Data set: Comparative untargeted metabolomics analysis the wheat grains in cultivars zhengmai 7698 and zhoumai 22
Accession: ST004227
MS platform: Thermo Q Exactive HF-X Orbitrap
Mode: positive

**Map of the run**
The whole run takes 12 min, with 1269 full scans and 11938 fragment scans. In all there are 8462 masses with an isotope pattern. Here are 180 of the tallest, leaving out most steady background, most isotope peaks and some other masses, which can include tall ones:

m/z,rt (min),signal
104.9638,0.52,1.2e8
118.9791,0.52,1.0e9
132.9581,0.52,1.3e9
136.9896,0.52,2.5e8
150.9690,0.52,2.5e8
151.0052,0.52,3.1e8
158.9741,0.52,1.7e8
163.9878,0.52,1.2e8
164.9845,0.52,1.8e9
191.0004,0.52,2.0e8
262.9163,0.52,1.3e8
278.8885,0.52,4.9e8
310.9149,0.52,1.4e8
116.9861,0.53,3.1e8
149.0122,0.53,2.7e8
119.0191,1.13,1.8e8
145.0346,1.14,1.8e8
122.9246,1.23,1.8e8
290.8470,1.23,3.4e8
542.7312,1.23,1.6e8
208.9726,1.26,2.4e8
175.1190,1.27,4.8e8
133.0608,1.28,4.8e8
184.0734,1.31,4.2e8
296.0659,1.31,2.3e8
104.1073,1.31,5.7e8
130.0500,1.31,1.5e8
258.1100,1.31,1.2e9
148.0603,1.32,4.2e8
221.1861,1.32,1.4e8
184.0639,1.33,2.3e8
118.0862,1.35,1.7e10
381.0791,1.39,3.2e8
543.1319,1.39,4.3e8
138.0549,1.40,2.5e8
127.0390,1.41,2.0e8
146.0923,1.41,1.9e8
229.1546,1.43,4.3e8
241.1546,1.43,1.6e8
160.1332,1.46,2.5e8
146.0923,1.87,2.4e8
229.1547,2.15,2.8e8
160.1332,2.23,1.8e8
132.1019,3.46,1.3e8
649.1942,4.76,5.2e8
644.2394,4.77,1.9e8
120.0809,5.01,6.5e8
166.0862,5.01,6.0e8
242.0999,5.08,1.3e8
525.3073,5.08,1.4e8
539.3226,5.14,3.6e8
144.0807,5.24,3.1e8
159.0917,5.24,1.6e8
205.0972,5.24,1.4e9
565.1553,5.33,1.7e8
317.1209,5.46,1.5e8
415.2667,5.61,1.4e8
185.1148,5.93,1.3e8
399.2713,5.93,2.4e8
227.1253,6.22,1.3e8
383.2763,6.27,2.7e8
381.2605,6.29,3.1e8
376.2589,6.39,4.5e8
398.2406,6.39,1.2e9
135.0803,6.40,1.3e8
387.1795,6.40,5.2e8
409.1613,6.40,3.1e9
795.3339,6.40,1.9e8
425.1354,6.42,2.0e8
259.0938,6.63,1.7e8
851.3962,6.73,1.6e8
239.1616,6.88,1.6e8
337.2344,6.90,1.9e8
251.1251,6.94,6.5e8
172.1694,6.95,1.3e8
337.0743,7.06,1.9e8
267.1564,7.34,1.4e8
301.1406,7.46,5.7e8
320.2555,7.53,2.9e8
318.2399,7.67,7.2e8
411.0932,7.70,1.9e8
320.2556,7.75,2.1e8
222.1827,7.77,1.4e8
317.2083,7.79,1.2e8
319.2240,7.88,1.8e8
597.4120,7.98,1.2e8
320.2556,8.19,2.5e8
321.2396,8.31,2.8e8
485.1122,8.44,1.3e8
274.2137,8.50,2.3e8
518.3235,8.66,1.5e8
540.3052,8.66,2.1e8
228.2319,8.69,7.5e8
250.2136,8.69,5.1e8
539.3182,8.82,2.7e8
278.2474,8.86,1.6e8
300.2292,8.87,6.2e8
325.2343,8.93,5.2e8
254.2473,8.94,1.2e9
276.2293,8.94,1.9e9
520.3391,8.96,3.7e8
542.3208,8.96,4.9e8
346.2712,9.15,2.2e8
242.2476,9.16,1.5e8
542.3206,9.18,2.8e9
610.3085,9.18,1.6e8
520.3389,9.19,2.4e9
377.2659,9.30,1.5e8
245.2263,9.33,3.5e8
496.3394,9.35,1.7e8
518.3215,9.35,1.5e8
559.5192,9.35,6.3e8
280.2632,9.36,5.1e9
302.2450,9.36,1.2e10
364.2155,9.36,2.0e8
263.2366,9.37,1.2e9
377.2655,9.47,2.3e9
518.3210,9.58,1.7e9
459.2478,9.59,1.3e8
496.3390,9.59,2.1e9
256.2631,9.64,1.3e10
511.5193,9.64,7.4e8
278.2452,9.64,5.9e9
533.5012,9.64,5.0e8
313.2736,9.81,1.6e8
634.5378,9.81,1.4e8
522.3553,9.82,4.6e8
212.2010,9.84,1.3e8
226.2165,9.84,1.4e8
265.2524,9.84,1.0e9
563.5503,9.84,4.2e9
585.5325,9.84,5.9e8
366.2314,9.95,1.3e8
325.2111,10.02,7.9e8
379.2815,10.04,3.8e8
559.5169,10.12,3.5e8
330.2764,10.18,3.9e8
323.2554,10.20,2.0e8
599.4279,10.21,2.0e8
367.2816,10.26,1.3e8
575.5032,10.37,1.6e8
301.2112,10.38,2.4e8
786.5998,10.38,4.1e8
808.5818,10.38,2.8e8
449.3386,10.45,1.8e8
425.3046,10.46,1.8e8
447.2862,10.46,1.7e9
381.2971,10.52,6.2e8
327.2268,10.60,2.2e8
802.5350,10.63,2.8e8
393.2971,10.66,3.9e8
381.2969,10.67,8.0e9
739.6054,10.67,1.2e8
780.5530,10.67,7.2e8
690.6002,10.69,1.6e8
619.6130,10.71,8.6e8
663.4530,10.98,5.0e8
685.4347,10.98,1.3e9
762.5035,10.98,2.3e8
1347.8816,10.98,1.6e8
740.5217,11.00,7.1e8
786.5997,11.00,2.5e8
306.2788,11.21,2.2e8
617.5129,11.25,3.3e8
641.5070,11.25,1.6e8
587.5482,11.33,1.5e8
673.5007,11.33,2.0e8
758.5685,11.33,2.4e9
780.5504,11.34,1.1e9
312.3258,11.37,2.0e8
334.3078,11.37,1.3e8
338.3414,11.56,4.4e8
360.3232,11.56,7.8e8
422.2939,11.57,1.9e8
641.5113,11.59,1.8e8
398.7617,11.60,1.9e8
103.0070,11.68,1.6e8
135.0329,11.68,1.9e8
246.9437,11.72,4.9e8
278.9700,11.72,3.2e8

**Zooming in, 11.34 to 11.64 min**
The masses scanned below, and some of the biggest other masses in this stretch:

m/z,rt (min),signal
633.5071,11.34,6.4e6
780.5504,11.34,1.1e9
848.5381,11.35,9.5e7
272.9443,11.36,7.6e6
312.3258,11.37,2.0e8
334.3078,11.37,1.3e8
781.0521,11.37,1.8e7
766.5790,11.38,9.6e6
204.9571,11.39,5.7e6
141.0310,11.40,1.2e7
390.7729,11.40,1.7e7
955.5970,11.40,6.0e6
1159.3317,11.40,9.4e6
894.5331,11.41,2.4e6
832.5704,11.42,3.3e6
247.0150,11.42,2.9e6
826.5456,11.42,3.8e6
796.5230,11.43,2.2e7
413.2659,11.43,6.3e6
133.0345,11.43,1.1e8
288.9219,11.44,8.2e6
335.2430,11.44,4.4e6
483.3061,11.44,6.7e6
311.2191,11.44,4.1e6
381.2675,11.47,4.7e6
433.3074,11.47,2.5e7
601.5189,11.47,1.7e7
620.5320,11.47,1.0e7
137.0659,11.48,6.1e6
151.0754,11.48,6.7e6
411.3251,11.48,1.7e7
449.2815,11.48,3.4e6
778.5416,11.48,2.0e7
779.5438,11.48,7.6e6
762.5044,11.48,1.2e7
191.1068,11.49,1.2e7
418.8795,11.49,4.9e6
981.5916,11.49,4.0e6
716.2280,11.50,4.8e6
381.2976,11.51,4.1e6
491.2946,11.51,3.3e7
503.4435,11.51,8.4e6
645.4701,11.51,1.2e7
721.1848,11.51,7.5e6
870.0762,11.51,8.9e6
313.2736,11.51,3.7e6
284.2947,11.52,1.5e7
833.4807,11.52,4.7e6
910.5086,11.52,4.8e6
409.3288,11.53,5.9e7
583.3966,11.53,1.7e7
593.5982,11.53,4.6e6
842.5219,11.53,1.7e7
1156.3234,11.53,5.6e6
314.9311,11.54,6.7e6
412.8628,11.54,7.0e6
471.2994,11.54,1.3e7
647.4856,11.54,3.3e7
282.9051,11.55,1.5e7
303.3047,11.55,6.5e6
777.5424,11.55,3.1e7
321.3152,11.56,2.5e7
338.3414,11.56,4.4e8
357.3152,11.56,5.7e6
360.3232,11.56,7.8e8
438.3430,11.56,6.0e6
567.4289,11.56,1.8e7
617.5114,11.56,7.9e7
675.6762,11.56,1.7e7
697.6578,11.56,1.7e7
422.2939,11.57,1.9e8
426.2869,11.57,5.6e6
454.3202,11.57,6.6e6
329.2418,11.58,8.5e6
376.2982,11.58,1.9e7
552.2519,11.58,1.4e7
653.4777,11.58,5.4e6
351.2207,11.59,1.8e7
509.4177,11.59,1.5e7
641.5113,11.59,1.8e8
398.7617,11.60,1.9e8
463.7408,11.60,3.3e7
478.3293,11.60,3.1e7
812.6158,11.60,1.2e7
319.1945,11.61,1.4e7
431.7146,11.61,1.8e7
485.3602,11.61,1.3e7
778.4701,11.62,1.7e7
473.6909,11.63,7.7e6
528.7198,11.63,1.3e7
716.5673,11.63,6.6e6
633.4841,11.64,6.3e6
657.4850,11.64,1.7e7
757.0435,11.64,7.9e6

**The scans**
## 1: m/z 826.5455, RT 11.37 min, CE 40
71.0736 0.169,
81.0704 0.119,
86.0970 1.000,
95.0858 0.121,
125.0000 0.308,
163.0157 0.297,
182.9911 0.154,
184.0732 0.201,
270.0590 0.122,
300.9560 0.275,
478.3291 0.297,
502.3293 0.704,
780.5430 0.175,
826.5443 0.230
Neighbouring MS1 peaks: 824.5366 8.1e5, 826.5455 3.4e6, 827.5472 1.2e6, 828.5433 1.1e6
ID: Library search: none. Formula: undetermined. Losses from the precursor: CH2O2 to 780.5430. By mass alone: 95.0858 C7H11+, 86.0970 C5H12N+, 81.0704 C6H9+.

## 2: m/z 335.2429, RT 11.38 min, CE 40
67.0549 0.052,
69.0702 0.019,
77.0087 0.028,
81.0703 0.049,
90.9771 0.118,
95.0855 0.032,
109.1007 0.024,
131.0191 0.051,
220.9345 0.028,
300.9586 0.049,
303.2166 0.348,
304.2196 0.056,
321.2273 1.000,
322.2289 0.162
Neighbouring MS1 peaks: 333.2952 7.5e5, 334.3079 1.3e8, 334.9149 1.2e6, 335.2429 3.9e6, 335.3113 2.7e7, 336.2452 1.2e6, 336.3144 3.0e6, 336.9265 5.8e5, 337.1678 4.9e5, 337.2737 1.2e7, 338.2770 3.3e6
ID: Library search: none. Ranked ion formulas (unconfirmed): C17H35O6+, score 0.46. Losses from the precursor: CH4O to 303.2166. By mass alone: 67.0549 C5H7+. The spectrum may be mixed.

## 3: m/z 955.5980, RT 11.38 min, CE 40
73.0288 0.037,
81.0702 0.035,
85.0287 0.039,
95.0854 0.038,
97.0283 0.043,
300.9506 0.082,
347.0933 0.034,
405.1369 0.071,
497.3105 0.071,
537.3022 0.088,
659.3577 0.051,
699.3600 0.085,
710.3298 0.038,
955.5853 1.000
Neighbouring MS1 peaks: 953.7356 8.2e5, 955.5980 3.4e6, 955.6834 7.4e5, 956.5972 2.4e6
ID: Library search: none. Formula: undetermined. By mass alone: 95.0854 C7H11+, 85.0287 C4H5O2+, 81.0702 C6H9+, 73.0288 C3H5O2+.

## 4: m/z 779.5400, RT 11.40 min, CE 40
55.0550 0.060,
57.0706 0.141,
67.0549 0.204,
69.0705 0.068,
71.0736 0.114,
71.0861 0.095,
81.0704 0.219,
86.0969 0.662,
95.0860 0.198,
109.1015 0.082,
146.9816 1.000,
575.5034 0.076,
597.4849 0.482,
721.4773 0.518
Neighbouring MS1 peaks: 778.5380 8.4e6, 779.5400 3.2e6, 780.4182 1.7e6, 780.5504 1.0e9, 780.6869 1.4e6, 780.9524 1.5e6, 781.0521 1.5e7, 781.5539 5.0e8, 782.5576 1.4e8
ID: A weak lead: PC 34:3, C42H78NO8P, [M+Na]+. What was isolated is the M+1 isotope of that ion.

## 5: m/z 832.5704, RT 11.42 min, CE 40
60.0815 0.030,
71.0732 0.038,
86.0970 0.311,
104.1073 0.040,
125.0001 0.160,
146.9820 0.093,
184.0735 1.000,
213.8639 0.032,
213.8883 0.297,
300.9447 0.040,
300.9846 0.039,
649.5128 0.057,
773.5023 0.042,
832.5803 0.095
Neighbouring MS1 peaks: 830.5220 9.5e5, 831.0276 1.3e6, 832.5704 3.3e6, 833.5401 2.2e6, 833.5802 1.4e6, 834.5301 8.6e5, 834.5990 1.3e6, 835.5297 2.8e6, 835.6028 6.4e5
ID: Tentative composition C44H83NO11P+.
Peak formulas, by exact mass: 86.0970 C5H12N+ | 104.1073 C5H14NO+ | 125.0001 C2H6O4P+ | 184.0735 C5H15NO4P+ | 773.5023 C41H74O11P+ loss of C3H9N | 832.5803 C44H83NO11P+ precursor
Chance of each structure for C44H82NO11P [M+H]+: p-isopgf2-pc, CCCCCCCCCCCCCCCC(=O)OCC(COP(=O)([O-])OCC[N+](C)(C)C)OC(=O)CCCC=CCC1C(O)CC(O)C1C=CC(O)CCCCC 0.10 | CCCCCCCCCCCCCCCC(=O)OC(COC(=O)CCCCCCC1C(O)CC(=O)C1C=CC(O)CCCCC)COP(=O)([O-])OCC[N+](C)(C)C 0.03 | not listed 0.87

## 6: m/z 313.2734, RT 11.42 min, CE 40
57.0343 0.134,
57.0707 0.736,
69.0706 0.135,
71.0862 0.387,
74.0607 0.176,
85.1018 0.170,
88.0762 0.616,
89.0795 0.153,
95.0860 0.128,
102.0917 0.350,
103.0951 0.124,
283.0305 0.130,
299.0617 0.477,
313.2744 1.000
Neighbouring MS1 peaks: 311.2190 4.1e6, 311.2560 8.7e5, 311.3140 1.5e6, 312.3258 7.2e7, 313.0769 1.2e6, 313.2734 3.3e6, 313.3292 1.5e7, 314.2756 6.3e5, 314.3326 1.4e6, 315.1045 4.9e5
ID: The ion is C19H37O3+. Possibly formed in the source. The spectrum may be mixed.

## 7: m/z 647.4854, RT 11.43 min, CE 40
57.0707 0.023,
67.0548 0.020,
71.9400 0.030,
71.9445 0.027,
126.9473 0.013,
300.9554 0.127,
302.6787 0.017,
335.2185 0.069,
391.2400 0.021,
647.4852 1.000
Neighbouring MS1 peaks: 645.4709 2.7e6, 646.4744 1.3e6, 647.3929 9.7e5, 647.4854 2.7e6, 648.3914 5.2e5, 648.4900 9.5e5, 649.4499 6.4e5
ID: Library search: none. Formula: undetermined. By mass alone: 67.0548 C5H7+, 57.0707 C4H9+.

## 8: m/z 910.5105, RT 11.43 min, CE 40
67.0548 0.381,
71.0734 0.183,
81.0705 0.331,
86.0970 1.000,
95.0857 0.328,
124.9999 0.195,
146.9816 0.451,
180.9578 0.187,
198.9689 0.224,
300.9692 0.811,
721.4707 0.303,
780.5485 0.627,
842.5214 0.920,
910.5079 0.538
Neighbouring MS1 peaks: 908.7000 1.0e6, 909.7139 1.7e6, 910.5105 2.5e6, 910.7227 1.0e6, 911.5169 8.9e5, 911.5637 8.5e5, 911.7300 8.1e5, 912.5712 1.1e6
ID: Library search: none. Formula: undetermined. By mass alone: 95.0857 C7H11+, 86.0970 C5H12N+, 81.0705 C6H9+, 67.0548 C5H7+. Possible markers: 86.0970 (leucine or isoleucine immonium).

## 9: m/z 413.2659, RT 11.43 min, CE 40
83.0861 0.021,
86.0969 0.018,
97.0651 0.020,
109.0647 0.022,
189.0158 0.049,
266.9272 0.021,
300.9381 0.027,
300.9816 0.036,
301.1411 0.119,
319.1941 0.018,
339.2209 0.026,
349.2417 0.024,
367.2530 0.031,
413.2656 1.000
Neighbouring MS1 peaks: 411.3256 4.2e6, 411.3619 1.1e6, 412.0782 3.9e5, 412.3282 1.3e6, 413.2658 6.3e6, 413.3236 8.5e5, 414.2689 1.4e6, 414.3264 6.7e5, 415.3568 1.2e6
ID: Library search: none. Ranked ion formulas (unconfirmed): C19H39ClN4NaO2+, score 0.50. If right, neutral C19H39ClN4O2, [M+Na]+. Assuming C19H39ClN4NaO2+: assigned ions: 339.2209 C19H32ClN2O+, 301.1411 C11H23ClN4NaO2+, 109.0647 C7H9O+, 97.0651 C6H9O+, 86.0969 C5H12N+, 83.0861 C6H11+.

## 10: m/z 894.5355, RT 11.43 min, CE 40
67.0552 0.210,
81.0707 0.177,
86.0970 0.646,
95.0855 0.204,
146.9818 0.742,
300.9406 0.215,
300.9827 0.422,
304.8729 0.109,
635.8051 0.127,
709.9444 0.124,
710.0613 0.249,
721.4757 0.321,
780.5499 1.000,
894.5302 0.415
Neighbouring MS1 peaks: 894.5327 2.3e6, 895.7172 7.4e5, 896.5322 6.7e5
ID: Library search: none. Formula: undetermined. By mass alone: 95.0855 C7H11+, 86.0970 C5H12N+, 81.0707 C6H9+, 67.0552 C5H7+. Possible markers: 86.0970 (leucine or isoleucine immonium).

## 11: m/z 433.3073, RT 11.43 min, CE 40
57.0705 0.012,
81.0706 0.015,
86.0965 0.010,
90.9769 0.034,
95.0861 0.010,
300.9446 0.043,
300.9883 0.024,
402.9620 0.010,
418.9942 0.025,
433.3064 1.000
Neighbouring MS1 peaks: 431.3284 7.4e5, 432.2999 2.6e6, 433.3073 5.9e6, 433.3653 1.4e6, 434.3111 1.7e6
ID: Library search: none. Formula: undetermined. By mass alone: 95.0861 C7H11+, 86.0965 C5H12N+, 81.0706 C6H9+, 57.0705 C4H9+. Possible markers: 86.0965 (leucine or isoleucine immonium).

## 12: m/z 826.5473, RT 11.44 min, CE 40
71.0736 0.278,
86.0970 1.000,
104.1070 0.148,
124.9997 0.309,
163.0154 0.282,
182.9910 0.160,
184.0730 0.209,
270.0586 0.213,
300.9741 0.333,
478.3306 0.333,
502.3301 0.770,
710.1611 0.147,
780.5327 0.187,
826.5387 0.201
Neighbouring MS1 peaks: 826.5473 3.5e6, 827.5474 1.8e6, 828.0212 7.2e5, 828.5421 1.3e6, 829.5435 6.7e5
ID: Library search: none. Formula: undetermined. By mass alone: 104.1070 C5H14NO+, 86.0970 C5H12N+.

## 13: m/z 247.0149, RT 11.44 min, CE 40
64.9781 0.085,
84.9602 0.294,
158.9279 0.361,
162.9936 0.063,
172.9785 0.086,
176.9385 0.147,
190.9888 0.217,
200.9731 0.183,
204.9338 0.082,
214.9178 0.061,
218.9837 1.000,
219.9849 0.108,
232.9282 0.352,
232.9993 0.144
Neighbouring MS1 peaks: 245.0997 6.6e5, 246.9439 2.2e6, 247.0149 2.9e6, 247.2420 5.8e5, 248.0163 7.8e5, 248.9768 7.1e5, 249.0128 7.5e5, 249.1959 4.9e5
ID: Reads as inorganic or metal-containing ion.

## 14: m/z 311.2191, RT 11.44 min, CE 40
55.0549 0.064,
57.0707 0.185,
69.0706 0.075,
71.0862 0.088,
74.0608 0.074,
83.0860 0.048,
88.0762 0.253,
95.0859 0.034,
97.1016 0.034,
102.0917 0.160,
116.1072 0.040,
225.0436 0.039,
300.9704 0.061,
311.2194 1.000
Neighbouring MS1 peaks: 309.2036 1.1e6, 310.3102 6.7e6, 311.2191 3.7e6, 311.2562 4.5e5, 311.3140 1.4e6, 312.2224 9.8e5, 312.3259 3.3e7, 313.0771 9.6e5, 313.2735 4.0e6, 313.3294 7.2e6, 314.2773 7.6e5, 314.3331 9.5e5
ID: Tentative composition C16H32NaO4+.

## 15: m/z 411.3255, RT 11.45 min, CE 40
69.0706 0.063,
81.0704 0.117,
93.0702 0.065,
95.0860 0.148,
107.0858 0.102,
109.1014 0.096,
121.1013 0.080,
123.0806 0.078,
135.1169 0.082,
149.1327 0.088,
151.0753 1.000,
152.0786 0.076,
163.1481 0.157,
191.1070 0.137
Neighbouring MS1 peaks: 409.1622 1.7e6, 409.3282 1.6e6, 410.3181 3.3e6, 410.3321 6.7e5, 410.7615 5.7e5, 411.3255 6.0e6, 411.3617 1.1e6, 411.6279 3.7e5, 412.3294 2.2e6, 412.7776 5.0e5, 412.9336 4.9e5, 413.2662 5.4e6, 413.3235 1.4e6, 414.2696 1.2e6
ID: Tentatively beta-Tocotrienol, CC(C)=CCCC(C)=CCCC(C)=CCCC1(C)CCc2c(C)c(O)cc(C)c2O1 or a related isomer (C28H42O2, [M+H]+).
Peak formulas, by exact mass: 69.0706 C5H9+ | 81.0704 C6H9+ | 93.0702 C7H9+ | 95.0860 C7H11+ | 107.0858 C8H11+ | 109.1014 C8H13+ | 121.1013 C9H13+ | 123.0806 C8H11O+ | 135.1169 C10H15+ | 149.1327 C11H17+ | 151.0753 C9H11O2+ | 163.1481 C12H19+ | 191.1070 C12H15O2+
Chance of each structure for C28H42O2 [M+H]+: beta-Tocotrienol, CC(C)=CCCC(C)=CCCC(C)=CCCC1(C)CCc2c(C)c(O)cc(C)c2O1 0.28 | gamma-Tocotrienol, CC(C)=CCCC(C)=CCCC(C)=CCCC1(C)CCc2cc(O)c(C)c(C)c2O1 0.11 | CC(C)=CCCC(C)=CCCC(C)=CCCC1(C)CCc2c(cc(C)c(O)c2C)O1 0.06 | CC(C)=CCCC(C)=CCCC(C)=CCCC1(C)CCc2cc(C)c(C)c(O)c2O1 0.05 | 2,3-dimethyl-6-geranylgeranyl-1,4-benzoquinol, CC(C)=CCCC(C)=CCCC(C)=CCCC(C)=CCc1cc(O)c(C)c(C)c1O 0.03 | not listed 0.47

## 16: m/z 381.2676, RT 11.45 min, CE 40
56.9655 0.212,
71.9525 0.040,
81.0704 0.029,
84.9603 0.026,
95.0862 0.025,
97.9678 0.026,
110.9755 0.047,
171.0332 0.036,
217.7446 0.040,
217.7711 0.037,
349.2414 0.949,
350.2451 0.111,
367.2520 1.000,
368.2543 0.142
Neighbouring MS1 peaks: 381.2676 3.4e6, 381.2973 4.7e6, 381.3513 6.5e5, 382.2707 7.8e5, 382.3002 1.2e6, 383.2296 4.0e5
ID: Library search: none. Ranked ion formulas (unconfirmed): C19H41O5S+, score 0.24. Losses from the precursor: CH4O to 349.2414. The spectrum may be mixed.

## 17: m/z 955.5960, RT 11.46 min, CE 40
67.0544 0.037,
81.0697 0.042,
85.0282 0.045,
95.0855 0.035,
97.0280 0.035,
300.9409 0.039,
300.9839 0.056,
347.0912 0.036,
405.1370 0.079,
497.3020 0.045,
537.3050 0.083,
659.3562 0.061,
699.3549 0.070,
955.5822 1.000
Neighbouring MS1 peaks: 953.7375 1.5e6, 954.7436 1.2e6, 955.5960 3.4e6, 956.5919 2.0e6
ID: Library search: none. Formula: undetermined. By mass alone: 95.0855 C7H11+, 85.0282 C4H5O2+, 81.0697 C6H9+, 67.0544 C5H7+.

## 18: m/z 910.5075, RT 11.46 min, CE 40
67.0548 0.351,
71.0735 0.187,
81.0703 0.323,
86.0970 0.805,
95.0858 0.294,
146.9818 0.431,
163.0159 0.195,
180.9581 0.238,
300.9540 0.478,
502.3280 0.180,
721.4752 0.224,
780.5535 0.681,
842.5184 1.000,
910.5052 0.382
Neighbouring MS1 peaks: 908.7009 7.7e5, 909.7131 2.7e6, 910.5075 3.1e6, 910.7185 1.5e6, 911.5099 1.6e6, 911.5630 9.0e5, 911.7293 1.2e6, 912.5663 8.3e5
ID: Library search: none. Formula: undetermined. By mass alone: 95.0858 C7H11+, 86.0970 C5H12N+, 81.0703 C6H9+, 67.0548 C5H7+.

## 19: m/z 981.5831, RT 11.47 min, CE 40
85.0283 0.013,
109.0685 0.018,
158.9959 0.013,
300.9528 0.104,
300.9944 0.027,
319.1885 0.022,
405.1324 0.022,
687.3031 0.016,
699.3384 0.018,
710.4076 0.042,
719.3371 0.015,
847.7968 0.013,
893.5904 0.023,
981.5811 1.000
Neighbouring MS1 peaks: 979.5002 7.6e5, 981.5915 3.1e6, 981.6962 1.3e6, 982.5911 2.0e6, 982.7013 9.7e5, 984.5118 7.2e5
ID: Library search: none. Formula: undetermined. By mass alone: 85.0283 C4H5O2+.

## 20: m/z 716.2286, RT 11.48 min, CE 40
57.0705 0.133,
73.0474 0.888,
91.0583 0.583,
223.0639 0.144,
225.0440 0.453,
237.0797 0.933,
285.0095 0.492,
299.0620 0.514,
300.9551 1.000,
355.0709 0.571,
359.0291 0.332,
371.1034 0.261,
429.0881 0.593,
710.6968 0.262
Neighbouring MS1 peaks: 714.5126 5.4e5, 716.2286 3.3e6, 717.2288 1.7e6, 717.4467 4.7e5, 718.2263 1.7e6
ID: Reads as siloxane background ion.

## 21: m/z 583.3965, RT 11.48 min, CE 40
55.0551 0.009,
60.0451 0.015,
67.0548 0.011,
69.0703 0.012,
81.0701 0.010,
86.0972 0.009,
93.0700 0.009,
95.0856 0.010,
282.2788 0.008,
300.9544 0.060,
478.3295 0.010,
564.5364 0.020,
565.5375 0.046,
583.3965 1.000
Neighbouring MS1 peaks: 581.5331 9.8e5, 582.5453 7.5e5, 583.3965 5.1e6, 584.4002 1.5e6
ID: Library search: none. Formula: undetermined. By mass alone: 95.0856 C7H11+, 93.0700 C7H9+, 86.0972 C5H12N+, 81.0701 C6H9+, 69.0703 C5H9+, 67.0548 C5H7+, 60.0451 C2H6NO+, 55.0551 C4H7+.

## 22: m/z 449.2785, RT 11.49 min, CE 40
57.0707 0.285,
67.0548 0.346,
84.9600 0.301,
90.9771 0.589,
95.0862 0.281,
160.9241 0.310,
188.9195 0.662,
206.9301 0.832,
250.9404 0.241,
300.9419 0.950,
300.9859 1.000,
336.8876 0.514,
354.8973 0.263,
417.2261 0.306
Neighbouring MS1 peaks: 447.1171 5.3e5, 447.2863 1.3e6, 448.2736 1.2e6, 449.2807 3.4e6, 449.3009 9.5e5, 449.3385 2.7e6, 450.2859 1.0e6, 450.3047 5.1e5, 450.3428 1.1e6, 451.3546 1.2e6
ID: Comes out with scan 15, and the two masses fit one molecule, C28H42O2, as [M+H]+ there and [M+K]+ here. Going by this scan only: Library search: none. Formula: undetermined. By mass alone: 95.0862 C7H11+, 67.0548 C5H7+, 57.0707 C4H9+. The spectrum may be mixed.

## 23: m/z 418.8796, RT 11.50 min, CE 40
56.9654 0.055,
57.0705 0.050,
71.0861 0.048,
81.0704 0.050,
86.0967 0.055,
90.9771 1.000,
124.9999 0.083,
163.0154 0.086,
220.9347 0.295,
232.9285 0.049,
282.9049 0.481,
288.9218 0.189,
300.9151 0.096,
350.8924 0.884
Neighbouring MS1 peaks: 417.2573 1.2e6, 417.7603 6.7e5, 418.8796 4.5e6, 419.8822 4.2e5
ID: Reads as inorganic or metal-containing ion.

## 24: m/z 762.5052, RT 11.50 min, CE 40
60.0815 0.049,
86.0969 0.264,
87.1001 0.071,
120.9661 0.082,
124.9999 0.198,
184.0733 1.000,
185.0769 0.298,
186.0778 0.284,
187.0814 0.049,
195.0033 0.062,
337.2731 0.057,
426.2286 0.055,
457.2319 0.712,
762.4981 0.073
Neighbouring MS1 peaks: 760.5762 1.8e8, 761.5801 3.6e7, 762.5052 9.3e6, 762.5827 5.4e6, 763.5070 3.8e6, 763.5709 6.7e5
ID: Tentative composition C41H74NNaO8P+.
Peak formulas, by exact mass: 60.0815 C3H10N+ | 86.0969 C5H12N+ | 195.0033 C3H9NaO6P+ | 457.2319 C21H39NaO7P+ | 762.4981 C41H74NNaO8P+ precursor

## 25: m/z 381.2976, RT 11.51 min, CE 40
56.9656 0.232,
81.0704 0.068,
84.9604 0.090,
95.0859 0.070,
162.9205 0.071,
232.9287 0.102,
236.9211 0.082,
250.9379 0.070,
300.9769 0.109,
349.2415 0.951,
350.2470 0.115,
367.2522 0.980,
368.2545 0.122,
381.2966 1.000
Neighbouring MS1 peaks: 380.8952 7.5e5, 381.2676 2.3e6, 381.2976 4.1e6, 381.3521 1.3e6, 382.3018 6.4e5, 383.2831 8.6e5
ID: Tentative composition C21H42NaO4+. This spectrum alone may not be enough to confirm it. Much of the strong signal is not assigned to this ion. The spectrum may be mixed.

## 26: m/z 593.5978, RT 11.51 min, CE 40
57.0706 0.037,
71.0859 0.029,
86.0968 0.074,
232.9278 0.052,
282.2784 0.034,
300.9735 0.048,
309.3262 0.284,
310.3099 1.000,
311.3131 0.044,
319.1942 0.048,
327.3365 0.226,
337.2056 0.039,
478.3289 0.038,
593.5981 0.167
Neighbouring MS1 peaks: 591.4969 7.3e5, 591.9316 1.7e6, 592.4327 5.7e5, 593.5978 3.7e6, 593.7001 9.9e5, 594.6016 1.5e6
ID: Likely CCCCCCCCCCCCCCCCCC(=O)NCCNC(=O)CCCCCCCCCCCCCCCCC or a close isomer (C38H76N2O2, [M+H]+). Class: Fatty Acyls.
Peak formulas, by exact mass: 86.0968 C5H12N+ | 309.3262 C20H41N2+ | 310.3099 C20H40NO+ | 327.3365 C20H43N2O+ | 593.5981 C38H77N2O2+ precursor

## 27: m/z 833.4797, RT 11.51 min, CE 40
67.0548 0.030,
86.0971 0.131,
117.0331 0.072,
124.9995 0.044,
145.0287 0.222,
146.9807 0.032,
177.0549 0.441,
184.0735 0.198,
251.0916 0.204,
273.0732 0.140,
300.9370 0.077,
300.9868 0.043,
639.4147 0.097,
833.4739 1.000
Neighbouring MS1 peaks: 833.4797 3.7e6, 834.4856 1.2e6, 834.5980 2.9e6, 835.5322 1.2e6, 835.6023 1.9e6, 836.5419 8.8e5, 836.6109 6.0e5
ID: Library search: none. Formula: undetermined. By mass alone: 86.0971 C5H12N+, 67.0548 C5H7+.

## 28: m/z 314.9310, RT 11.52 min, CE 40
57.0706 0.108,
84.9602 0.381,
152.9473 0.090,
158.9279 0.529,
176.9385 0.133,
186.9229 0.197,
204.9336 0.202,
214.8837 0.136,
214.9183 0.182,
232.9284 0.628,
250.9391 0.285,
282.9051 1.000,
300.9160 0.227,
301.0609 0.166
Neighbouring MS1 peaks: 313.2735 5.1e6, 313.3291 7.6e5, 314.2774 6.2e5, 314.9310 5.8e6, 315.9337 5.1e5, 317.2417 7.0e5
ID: Reads as inorganic or metal-containing ion.

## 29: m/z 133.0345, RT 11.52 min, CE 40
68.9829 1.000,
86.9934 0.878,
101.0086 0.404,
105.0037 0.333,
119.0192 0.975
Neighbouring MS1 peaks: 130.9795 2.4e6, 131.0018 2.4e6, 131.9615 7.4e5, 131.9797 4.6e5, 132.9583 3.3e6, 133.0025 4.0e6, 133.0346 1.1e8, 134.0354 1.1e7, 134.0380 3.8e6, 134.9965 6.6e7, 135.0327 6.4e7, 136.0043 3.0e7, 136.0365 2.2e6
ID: Likely magnesium adduct ion: MgC3H9O4+.

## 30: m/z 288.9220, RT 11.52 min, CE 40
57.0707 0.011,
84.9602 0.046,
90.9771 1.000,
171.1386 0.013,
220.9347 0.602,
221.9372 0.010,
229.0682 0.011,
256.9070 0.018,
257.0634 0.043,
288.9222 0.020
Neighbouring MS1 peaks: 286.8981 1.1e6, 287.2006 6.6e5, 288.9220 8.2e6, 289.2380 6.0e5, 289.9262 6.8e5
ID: Reads as inorganic or metal-containing ion.

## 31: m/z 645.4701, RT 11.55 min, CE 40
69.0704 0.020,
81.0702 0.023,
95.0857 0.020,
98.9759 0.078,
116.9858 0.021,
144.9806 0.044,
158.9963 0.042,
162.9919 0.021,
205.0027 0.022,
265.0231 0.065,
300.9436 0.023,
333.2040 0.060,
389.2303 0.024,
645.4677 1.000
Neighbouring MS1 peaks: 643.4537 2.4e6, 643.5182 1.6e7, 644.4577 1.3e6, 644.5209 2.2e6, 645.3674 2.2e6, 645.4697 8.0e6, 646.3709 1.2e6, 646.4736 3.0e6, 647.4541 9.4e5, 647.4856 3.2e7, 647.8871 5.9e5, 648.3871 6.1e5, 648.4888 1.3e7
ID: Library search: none. Formula: undetermined. By mass alone: 95.0857 C7H11+, 81.0702 C6H9+, 69.0704 C5H9+.

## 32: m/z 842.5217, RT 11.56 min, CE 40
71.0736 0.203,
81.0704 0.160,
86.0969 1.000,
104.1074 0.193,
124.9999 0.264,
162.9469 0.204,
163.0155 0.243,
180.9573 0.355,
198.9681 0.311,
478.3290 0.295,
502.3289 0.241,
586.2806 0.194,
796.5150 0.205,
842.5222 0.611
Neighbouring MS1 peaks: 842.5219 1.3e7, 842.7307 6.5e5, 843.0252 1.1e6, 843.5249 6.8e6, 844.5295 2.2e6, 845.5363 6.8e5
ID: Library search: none. Formula: undetermined. By mass alone: 104.1074 C5H14NO+, 86.0969 C5H12N+, 81.0704 C6H9+. Possible markers: 104.1074 (choline).

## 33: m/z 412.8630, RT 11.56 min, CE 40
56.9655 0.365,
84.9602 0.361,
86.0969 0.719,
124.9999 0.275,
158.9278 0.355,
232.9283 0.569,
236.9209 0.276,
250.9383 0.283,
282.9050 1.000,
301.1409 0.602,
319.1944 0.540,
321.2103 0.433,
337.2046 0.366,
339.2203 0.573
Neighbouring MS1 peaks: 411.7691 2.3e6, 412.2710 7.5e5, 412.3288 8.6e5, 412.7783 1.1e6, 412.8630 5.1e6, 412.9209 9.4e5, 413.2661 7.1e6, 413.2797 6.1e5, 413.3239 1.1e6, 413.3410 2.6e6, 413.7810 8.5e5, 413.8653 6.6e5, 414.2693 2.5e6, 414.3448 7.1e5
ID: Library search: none. Formula: undetermined. By mass alone: 86.0969 C5H12N+. Possible markers: 86.0969 (leucine or isoleucine immonium). The spectrum may be mixed.

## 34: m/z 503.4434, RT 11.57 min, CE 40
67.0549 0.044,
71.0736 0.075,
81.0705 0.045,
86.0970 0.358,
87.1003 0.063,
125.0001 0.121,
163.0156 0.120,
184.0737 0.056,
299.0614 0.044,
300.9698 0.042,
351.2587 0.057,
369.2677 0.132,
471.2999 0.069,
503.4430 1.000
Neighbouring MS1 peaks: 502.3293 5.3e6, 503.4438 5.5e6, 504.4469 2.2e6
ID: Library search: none. Formula: undetermined. By mass alone: 86.0970 C5H12N+, 81.0705 C6H9+, 67.0549 C5H7+.

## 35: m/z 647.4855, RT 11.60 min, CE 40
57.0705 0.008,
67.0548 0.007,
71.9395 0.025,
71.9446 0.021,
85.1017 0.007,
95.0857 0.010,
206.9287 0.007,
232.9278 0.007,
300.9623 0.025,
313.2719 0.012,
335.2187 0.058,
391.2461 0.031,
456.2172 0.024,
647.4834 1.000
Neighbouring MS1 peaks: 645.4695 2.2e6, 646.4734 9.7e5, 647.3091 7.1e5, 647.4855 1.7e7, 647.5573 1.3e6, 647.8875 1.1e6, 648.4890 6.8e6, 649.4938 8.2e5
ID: Tentative composition C37H68NaO7+.
Peak formulas, by exact mass: 57.0705 C4H9+ | 67.0548 C5H7+ | 85.1017 C6H13+ | 95.0857 C7H11+ | 335.2187 C18H32NaO4+ | 391.2461 C21H36NaO5+ | 647.4834 C37H68NaO7+ precursor

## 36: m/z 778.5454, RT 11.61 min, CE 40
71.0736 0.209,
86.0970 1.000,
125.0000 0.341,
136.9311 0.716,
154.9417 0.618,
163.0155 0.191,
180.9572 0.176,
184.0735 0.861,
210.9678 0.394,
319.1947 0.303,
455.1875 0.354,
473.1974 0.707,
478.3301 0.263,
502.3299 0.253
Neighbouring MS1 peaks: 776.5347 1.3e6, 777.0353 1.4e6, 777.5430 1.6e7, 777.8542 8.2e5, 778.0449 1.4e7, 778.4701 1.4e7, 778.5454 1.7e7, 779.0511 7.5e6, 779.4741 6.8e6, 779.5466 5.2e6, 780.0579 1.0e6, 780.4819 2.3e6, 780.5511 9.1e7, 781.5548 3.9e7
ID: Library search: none. Formula: undetermined. By mass alone: 86.0970 C5H12N+. The spectrum may be mixed.

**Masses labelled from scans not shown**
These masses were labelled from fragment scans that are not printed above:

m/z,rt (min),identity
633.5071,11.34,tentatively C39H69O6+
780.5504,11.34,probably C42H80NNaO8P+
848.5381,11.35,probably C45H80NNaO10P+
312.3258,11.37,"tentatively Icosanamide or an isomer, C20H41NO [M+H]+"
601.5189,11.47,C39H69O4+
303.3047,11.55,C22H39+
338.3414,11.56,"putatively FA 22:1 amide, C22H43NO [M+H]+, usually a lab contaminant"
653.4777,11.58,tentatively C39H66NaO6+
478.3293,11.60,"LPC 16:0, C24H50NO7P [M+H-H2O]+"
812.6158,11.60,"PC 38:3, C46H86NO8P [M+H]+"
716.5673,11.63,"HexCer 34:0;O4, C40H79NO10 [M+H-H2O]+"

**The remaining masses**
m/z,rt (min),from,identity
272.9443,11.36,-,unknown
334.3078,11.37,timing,probably [M+Na]+ of the molecule that gives 312.3258 (tentatively Icosanamide or an isomer)
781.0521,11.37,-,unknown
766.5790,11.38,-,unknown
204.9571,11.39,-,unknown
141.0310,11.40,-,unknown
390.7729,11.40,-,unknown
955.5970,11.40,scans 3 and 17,unknown
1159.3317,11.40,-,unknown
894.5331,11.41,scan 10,unknown
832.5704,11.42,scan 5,tentatively C44H83NO11P+
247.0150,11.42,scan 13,probably an inorganic or metal-containing ion
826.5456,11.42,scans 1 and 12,unknown
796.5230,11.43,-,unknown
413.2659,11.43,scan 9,unknown
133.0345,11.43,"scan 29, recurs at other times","probably a magnesium adduct ion (perhaps background, or a peak's tail)"
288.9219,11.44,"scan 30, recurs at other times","probably an inorganic or metal-containing ion (perhaps background, or a peak's tail)"
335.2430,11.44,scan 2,unknown
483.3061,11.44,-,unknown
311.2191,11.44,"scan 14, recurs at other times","tentatively C16H32NaO4+ (perhaps background, or a peak's tail)"
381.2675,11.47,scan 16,unknown
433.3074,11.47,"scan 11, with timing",probably [M+Na]+ of the molecule that gives 411.3251 (tentatively beta-Tocotrienol or an isomer)
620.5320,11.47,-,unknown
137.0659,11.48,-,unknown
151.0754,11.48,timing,probably an in-source fragment of the molecule that gives 411.3251 (tentatively beta-Tocotrienol or an isomer)
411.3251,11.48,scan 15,"tentatively beta-Tocotrienol or an isomer, C28H42O2 [M+H]+"
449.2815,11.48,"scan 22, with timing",probably [M+K]+ of the molecule that gives 411.3251 (tentatively beta-Tocotrienol or an isomer)
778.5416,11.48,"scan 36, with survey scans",probably an isotope peak of 777.5424
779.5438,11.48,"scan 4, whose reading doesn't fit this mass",unknown
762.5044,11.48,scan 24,tentatively C41H74NNaO8P+
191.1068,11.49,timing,probably an in-source fragment of the molecule that gives 411.3251 (tentatively beta-Tocotrienol or an isomer)
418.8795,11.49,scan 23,probably an inorganic or metal-containing ion
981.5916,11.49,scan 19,unknown
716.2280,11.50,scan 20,probably a siloxane background ion
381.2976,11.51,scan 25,tentatively C21H42NaO4+ (the spectrum may be mixed)
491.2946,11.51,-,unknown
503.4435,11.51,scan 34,unknown
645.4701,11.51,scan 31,unknown
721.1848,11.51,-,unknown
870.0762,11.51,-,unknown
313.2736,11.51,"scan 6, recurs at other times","probably C19H37O3+ (the spectrum may be mixed) (perhaps background, or a peak's tail)"
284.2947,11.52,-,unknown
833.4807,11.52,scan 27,unknown
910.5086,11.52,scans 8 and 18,unknown
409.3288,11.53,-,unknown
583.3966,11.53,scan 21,unknown
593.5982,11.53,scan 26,"likely CCCCCCCCCCCCCCCCCC(=O)NCCNC(=O)CCCCCCCCCCCCCCCCC or an isomer, C38H76N2O2 [M+H]+, usually a lab contaminant"
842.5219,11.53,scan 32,unknown
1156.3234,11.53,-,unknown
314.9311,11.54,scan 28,probably an inorganic or metal-containing ion
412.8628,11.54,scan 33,unknown
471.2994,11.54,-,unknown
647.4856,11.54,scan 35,tentatively C37H68NaO7+
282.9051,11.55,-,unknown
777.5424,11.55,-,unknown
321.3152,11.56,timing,"probably [M+H-NH3]+ of the molecule that gives 338.3414 (putatively FA 22:1 amide), usually a lab contaminant"
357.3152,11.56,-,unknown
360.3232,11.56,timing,"probably [M+Na]+ of the molecule that gives 338.3414 (putatively FA 22:1 amide), usually a lab contaminant"
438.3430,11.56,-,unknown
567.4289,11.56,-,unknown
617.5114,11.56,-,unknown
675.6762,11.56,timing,"probably [2M+H]+ of the molecule that gives 338.3414 (putatively FA 22:1 amide), usually a lab contaminant"
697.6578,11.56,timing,"probably [2M+Na]+ of the molecule that gives 338.3414 (putatively FA 22:1 amide), usually a lab contaminant"
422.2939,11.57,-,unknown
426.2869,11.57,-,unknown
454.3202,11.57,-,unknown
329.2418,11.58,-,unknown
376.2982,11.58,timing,"probably [M+K]+ of the molecule that gives 338.3414 (putatively FA 22:1 amide), usually a lab contaminant"
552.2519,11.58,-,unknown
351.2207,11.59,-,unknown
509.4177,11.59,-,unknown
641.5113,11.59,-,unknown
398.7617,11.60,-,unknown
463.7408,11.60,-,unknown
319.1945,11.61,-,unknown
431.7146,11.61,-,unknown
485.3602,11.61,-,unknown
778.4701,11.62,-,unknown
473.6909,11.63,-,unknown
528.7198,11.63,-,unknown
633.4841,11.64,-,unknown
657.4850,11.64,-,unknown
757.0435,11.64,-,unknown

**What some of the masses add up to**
- At 11.37 min, 2 masses probably come from one molecule, tentatively Icosanamide or an isomer (C20H41NO): 312.3258 [M+H]+ and 334.3078 [M+Na]+.
- At 11.48 min, 5 masses probably come from one molecule, tentatively beta-Tocotrienol or an isomer (C28H42O2): 411.3251 [M+H]+, 433.3074 [M+Na]+, 449.2815 [M+K]+, 151.0754 fragment and 191.1068 fragment.
- At 11.56 min, 6 masses probably come from one molecule, putatively FA 22:1 amide (C22H43NO), usually a lab contaminant: 338.3414 [M+H]+, 360.3232 [M+Na]+, 376.2982 [M+K]+, 675.6762 [2M+H]+, 697.6578 [2M+Na]+ and 321.3152 [M+H-NH3]+.